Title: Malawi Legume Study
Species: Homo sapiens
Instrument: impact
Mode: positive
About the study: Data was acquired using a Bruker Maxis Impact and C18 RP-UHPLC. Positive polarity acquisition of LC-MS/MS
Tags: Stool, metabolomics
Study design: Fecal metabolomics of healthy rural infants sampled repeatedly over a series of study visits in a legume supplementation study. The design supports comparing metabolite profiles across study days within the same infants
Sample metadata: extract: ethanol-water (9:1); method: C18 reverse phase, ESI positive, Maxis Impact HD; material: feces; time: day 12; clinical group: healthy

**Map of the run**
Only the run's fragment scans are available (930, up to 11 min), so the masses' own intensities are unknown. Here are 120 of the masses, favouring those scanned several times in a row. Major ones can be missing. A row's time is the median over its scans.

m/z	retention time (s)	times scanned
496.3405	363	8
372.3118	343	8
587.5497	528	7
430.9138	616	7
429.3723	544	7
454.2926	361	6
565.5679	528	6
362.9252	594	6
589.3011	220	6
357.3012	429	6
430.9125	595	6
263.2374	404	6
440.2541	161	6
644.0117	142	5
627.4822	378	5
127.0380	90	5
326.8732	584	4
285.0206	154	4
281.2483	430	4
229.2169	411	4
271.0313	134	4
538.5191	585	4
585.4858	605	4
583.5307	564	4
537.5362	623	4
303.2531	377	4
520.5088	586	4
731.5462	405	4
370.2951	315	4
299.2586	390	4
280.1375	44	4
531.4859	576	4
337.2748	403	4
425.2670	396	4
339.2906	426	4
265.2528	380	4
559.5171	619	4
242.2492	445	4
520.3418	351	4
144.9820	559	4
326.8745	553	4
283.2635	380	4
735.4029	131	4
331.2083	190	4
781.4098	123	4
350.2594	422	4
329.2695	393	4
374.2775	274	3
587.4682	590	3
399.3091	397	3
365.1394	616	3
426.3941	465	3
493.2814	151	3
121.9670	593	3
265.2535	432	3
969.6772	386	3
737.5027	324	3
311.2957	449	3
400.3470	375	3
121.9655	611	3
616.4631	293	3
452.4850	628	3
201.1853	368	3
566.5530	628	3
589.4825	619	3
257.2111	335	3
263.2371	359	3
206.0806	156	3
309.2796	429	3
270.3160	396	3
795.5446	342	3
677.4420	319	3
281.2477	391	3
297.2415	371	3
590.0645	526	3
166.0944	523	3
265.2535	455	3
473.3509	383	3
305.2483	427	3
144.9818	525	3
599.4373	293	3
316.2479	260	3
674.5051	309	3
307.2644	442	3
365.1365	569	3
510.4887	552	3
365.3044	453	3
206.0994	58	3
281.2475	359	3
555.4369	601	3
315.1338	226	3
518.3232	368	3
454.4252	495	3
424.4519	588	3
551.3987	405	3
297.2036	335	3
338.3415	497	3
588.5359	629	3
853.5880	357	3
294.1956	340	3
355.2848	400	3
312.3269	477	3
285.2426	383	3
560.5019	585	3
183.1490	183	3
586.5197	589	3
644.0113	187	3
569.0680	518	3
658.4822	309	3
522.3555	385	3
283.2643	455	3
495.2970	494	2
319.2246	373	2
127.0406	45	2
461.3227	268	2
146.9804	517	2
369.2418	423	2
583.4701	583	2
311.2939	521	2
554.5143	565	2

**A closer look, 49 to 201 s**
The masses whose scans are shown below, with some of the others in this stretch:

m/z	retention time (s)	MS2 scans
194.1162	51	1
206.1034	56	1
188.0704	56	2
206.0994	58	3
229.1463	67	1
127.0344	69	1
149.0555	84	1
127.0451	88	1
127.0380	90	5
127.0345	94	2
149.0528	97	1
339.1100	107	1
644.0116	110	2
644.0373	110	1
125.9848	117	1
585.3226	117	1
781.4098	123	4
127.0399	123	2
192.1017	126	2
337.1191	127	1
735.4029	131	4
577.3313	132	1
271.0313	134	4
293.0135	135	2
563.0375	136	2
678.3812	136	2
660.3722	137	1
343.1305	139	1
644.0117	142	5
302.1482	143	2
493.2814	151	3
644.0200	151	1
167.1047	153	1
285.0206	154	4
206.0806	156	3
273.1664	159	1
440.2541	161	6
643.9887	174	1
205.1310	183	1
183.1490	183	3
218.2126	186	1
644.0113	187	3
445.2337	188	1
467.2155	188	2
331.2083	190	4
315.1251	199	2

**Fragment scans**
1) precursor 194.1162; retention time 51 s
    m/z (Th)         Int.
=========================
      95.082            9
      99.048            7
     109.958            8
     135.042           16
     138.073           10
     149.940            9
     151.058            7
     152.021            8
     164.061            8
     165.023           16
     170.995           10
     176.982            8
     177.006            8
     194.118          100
Ion formula C11H16NO2+; adduct and structure open. A better scan would help confirm this.

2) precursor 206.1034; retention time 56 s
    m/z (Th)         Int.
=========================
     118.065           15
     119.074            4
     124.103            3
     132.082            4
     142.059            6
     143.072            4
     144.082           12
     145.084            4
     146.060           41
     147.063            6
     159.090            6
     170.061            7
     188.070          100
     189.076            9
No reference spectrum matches. No confident formula.

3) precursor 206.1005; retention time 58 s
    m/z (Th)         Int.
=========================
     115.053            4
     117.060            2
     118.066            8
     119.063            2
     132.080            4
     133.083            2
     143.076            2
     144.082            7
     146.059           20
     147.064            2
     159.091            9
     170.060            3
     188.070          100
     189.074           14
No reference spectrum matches. No confident formula. Small ions: 144.082 C10H10N+, 118.066 C8H8N+.

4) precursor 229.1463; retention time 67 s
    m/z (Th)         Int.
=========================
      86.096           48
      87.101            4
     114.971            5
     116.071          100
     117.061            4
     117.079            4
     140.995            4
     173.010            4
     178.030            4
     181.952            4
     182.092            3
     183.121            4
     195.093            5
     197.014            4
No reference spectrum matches. No confident formula. Small ions: 86.096 C5H12N+.

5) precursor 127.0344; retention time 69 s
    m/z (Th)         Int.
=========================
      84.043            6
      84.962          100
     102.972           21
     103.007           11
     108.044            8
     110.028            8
Reads as inorganic or metal-containing ion.

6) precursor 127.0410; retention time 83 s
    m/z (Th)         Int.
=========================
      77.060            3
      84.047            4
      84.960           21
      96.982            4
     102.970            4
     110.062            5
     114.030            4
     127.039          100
Reads as inorganic or metal-containing ion. A better scan would help confirm this.

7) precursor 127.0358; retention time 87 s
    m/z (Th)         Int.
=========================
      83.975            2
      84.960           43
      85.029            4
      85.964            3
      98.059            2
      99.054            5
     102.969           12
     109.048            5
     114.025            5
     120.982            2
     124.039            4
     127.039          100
Reads as inorganic or metal-containing ion. A better scan would help confirm this.

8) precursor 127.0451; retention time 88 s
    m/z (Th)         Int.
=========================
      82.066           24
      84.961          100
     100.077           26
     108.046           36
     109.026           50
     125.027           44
Reads as inorganic or metal-containing ion. A better scan would help confirm this.

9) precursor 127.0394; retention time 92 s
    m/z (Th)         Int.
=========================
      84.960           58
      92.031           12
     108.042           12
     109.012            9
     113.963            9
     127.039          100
Tentative composition C6H7O3+.

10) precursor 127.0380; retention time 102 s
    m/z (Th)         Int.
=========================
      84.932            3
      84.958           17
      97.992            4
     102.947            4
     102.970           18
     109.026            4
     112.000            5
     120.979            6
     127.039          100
Tentative composition C6H7O3+. A better scan would help confirm this.

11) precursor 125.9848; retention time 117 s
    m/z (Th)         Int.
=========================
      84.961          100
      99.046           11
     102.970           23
Reads as inorganic or metal-containing ion. A better scan would help confirm this.

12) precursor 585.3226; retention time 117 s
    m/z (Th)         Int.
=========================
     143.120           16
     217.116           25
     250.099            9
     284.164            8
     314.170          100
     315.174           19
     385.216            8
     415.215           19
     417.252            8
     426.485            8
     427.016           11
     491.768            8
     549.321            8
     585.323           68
C26H45N6O9+; most likely C26H44N6O9 as [M+H]+. No structure assigned. Likely class: Polypeptides. A better scan would help confirm this.
Possible structures for C26H44N6O9 [M+H]+ (probability):
  CC(N)C(=O)NC(C(=O)NC(C(=O)N1CCCC1C(=O)N1CCCC1C(=O)NC(C(=O)O)C(C)O)C(C)O)C(C)C (in silico), p=0.12
  none of these, p=0.88
Peak formulas, by exact mass:
  250.099 = C15H12N3O+
  585.323 = C26H45N6O9+ (precursor)

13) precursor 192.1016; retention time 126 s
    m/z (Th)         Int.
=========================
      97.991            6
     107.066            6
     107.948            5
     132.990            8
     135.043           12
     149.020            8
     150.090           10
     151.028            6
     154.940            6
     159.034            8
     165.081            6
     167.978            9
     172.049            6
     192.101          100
Ion formula C11H14NO2+; adduct and structure open. A better scan would help confirm this.

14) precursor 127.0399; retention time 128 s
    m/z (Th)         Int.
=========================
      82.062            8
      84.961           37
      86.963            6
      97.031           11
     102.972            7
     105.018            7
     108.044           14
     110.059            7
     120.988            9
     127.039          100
Tentative composition C6H7O3+. A better scan would help confirm this.

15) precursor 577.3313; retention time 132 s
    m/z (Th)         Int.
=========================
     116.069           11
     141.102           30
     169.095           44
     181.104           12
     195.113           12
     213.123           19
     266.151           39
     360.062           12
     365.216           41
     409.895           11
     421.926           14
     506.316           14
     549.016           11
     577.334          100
C28H45N6O7+; most likely C28H44N6O7 as [M+H]+. No structure assigned. Likely class: Polypeptides. A better scan would help confirm this.
Possible structures for C28H44N6O7 [M+H]+ (probability):
  CC(N)C(=O)N1CCCC1C(=O)N1CCCC1C(=O)NC(C(=O)N1CCCC1C(=O)N1CCCC1C(=O)O)C(C)C (in silico), p=0.15
  none of these, p=0.85
Peak formulas, by exact mass:
  141.102 = C7H13N2O+
  195.113 = C10H15N2O2+
  266.151 = C13H20N3O3+
  365.216 = C13H29N6O6+
  577.334 = C28H45N6O7+ (precursor)

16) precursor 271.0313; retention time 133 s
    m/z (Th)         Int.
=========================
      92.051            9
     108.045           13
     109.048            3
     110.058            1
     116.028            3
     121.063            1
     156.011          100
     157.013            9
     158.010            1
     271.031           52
C9H10N4O2S2, seen as [M+H]+. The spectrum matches sulfamethizole, c1(S(=O)(=O)Nc2nnc(C)s2)ccc(N)cc1 (MSI level 2). Compound class: Benzenoids / Benzene and substituted derivatives.
Peak formulas, by exact mass:
  92.051 = C6H6N+ from *c1ccc(N)cc1
  108.045 = C6H6NO+
  116.028 = C3H6N3S+
  156.011 = C6H6NO2S+ from *S(=O)(=O)c1ccc(N)cc1
  158.010 = C6H8NS2+
  271.031 = C9H11N4O2S2+ (precursor)

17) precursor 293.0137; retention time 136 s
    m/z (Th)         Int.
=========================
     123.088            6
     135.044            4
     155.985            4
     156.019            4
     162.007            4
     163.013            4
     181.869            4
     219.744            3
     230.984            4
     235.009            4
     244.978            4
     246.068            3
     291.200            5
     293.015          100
Comes out with scan 16, and the two masses fit one molecule, C9H10N4O2S2, as [M+H]+ there and [M+Na]+ here. That would make the ion C9H10N4NaO2S2+.

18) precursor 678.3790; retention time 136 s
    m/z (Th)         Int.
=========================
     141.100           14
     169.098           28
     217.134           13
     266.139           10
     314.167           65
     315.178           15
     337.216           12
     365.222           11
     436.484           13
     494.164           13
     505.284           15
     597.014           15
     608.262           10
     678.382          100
Tentative composition C32H52N7O9+. A better scan would help confirm this.
Possible structures for C32H51N7O9 [M+H]+ (probability):
  CC(N)C(=O)N1CCCC1C(=O)N1CCCC1C(=O)NC(C(=O)N1CCCC1C(=O)N1CCCC1C(=O)NC(C(=O)O)C(C)O)C(C)C (in silico), p=0.11
  none of these, p=0.89
Peak formulas, by exact mass:
  169.098 = C8H13N2O2+
  217.134 = C13H17N2O+
  494.164 = C19H24N7O9+
  678.382 = C32H52N7O9+ (precursor)

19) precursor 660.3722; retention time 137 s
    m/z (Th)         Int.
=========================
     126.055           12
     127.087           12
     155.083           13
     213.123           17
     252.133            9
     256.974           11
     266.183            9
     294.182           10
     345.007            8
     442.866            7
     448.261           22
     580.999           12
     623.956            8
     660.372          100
C32H50N7O8+; most likely C32H49N7O8 as [M+H]+. No structure assigned. Likely class: Polypeptides. A better scan would help confirm this.
Possible structures for C32H49N7O8 [M+H]+ (probability):
  CC(C)C(NC(=O)C1CCCN1C(=O)C1CCCN1C(=O)C1CCCN1C(=O)CN)C(=O)N1CCCC1C(=O)N1CCCC1C(=O)O (in silico), p=0.12
  none of these, p=0.88
Peak formulas, by exact mass:
  126.055 = C6H8NO2+
  127.087 = C6H11N2O+
  155.083 = C7H11N2O2+
  213.123 = C10H17N2O3+
  266.183 = C9H24N5O4+
  294.182 = C15H24N3O3+
  660.372 = C32H50N7O8+ (precursor)

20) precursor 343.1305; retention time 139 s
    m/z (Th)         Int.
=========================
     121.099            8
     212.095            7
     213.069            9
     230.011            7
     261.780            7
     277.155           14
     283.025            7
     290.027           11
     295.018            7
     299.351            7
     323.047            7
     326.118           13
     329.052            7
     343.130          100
Tentative composition C18H19N2O5+. A better scan would help confirm this.

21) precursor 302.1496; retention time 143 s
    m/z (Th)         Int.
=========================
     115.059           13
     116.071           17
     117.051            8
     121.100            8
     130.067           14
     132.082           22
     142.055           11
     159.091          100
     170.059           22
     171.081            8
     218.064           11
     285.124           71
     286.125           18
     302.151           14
Likely trp-pro, NC(Cc1c[nH]c2ccccc12)C(=O)N1CCCC1C(=O)O or a close isomer (C16H19N3O3, [M+H]+). Likely class: Carboxylic acids and derivatives.
Peak formulas, by exact mass:
  116.071 = C5H10NO2+
  130.067 = C9H8N+
  132.082 = C9H10N+
  159.091 = C10H11N2+
  170.059 = C11H8NO+
  171.081 = C12H11O+
  285.124 = C16H17N2O3+
  302.151 = C16H20N3O3+ (precursor)

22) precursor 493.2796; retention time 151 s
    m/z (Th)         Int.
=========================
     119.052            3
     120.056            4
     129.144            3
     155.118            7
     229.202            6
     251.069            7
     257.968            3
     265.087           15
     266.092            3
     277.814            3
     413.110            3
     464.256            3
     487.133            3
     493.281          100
Tentatively O=C1C2c3cc(ccc3OC2c2ccc(O)cc2)C2CC(O)=NCCCN1CCCCNCCCN2 or a related isomer (C28H36N4O4, [M+H]+). A better scan would help confirm this.
Possible structures for C28H36N4O4 [M+H]+ (probability):
  O=C1C2c3cc(ccc3OC2c2ccc(O)cc2)C2CC(O)=NCCCN1CCCCNCCCN2, p=0.34
  O=C1CC2NCCCNCCCCN(CCCN1)C(=O)C1c3c(cccc32)OC1c1ccc(O)cc1, p=0.10
  O=C1CC2NCCCNCCCCN(CCCN1)C(=O)C=Cc1ccc(O)c(c1)Oc1ccc2cc1, p=0.05
  none of these, p=0.51
Peak formulas, by exact mass:
  120.056 = C6H6N3+
  155.118 = C8H15N2O+
  229.202 = C11H25N4O+
  265.087 = C17H13O3+
  464.256 = C27H34N3O4+
  493.281 = C28H37N4O4+ (precursor)

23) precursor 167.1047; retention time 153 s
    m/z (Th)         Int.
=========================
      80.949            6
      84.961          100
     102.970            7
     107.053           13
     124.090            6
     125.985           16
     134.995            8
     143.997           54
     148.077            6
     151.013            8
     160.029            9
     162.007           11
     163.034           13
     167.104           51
Reads as inorganic or metal-containing ion. A better scan would help confirm this.

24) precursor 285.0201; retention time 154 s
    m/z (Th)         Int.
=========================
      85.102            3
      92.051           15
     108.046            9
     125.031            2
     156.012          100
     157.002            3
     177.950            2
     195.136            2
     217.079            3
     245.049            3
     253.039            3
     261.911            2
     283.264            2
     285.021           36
[M+H]+ of C10H9ClN4O2S, probably Sulfachloropyridazine, Nc1ccc(S(=O)(=O)Nc2ccc(Cl)nn2)cc1. Likely class: Benzene and substituted derivatives.
Possible structures for C10H9ClN4O2S [M+H]+ (probability):
  Sulfachloropyridazine, Nc1ccc(S(=O)(=O)Nc2ccc(Cl)nn2)cc1, p=0.72
  Sulfaclozine, Nc1ccc(S(=O)(=O)Nc2cncc(Cl)n2)cc1, p=0.09
  none of these, p=0.19
Peak formulas, by exact mass:
  92.051 = C6H6N+ from *c1ccc(N)cc1
  108.046 = C6H6NO+
  156.012 = C6H6NO2S+ from *S(=O)(=O)c1ccc(N)cc1
  285.021 = C10H10ClN4O2S+ (precursor)

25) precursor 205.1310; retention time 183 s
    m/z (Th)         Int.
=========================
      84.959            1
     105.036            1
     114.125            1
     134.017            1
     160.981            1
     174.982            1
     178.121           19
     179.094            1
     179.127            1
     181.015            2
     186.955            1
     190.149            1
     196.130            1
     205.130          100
Ion formula C10H18N2NaO+; adduct and structure open. A better scan would help confirm this.
Peak formulas, by exact mass:
  178.121 = C9H17NNaO+
  205.130 = C10H18N2NaO+ (precursor)

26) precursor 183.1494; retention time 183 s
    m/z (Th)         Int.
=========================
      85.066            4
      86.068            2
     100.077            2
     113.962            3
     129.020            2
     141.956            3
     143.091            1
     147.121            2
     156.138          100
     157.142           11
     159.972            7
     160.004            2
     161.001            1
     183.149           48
C10H19N2O+; most likely C10H18N2O as [M+H]+. No structure assigned.
Peak formulas, by exact mass:
  85.066 = C5H9O+
  156.138 = C9H18NO+
  183.149 = C10H19N2O+ (precursor)

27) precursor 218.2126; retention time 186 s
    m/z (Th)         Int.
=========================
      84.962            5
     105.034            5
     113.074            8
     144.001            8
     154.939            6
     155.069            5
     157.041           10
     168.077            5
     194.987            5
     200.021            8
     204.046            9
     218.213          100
Tentative composition C12H28NO2+. A better scan would help confirm this.

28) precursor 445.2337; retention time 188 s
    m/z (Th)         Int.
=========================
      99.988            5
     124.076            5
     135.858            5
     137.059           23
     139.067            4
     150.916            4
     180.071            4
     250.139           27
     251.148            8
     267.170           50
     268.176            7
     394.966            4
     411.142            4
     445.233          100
Tentative composition C24H33N2O6+.
Possible structures for C24H32N2O6 [M+H]+ (probability):
  JBIR-94, COc1cc(CCC(=O)NCCCCNC(=O)CCc2ccc(O)c(OC)c2)ccc1O, p=0.39
  none of these, p=0.61
Peak formulas, by exact mass:
  124.076 = C7H10NO+
  137.059 = C8H9O2+
  251.148 = C11H23O6+
  267.170 = C14H23N2O3+
  268.176 = C11H26NO6+
  445.233 = C24H33N2O6+ (precursor)

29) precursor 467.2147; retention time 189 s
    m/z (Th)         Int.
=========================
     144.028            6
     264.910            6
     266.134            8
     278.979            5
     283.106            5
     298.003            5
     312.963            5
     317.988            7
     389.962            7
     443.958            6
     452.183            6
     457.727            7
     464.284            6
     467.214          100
Tentative composition C24H32N2NaO6+. This ion alone may not settle the call.

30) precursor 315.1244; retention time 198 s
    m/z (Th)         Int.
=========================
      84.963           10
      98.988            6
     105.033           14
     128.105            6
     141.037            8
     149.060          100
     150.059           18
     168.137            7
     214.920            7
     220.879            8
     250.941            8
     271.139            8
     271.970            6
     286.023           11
Tentatively Diethylene glycol dibenzoate, O=C(OCCOCCOC(=O)c1ccccc1)c1ccccc1 or a related isomer (C18H18O5, [M+H]+).
Possible structures for C18H18O5 [M+H]+ (probability):
  Diethylene glycol dibenzoate, O=C(OCCOCCOC(=O)c1ccccc1)c1ccccc1, p=0.45
  none of these, p=0.55
Peak formulas, by exact mass:
  105.033 = C7H5O+
  149.060 = C9H9O2+

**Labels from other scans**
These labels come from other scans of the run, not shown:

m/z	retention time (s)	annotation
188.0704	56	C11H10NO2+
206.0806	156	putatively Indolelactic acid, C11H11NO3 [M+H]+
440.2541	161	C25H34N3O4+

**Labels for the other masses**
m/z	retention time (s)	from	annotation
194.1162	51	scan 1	probably C11H16NO2+
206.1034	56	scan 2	no label
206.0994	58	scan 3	no label
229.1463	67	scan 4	no label
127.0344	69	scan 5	probably an inorganic or metal-containing ion
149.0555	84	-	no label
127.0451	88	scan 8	probably an inorganic or metal-containing ion
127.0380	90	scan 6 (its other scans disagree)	probably an inorganic or metal-containing ion
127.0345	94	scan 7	probably an inorganic or metal-containing ion
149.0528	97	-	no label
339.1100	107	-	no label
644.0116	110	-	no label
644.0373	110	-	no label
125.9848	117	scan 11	probably an inorganic or metal-containing ion
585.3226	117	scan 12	probably C26H44N6O9 [M+H]+
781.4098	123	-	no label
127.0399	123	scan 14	tentatively C6H7O3+
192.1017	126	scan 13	probably C11H14NO2+
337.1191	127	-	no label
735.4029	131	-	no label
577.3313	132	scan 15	probably C28H44N6O7 [M+H]+
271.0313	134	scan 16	putatively sulfamethizole, C9H10N4O2S2 [M+H]+, often an added standard
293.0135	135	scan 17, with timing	probably [M+Na]+ of the molecule that gives 271.0313 (putatively sulfamethizole), often an added standard
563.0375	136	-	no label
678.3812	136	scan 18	tentatively C32H52N7O9+
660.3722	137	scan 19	probably C32H49N7O8 [M+H]+
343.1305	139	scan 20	tentatively C18H19N2O5+
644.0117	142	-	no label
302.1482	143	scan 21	likely trp-pro or an isomer, C16H19N3O3 [M+H]+
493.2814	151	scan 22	tentatively O=C1C2c3cc(ccc3OC2c2ccc(O)cc2)C2CC(O)=NCCCN1CCCCNCCCN2 or an isomer, C28H36N4O4 [M+H]+
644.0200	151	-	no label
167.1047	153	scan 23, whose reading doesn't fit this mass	no label
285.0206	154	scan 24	likely Sulfachloropyridazine, C10H9ClN4O2S [M+H]+, often an added standard
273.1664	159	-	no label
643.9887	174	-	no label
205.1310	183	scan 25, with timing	probably [M+Na]+ of the molecule that gives 183.1490 (C10H18N2O)
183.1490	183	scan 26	probably C10H18N2O [M+H]+
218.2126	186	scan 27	tentatively C12H28NO2+
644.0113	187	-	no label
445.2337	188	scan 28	tentatively C24H33N2O6+
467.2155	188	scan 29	tentatively C24H32N2NaO6+
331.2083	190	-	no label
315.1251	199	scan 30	tentatively Diethylene glycol dibenzoate or an isomer, C18H18O5 [M+H]+, usually a lab contaminant

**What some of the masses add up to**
- At 134 s, 2 masses probably come from one molecule, putatively sulfamethizole (C9H10N4O2S2), often an added standard: 271.0313 [M+H]+ and 293.0135 [M+Na]+.
- At 183 s, 2 masses probably come from one molecule, C10H18N2O: 183.1490 [M+H]+ and 205.1310 [M+Na]+.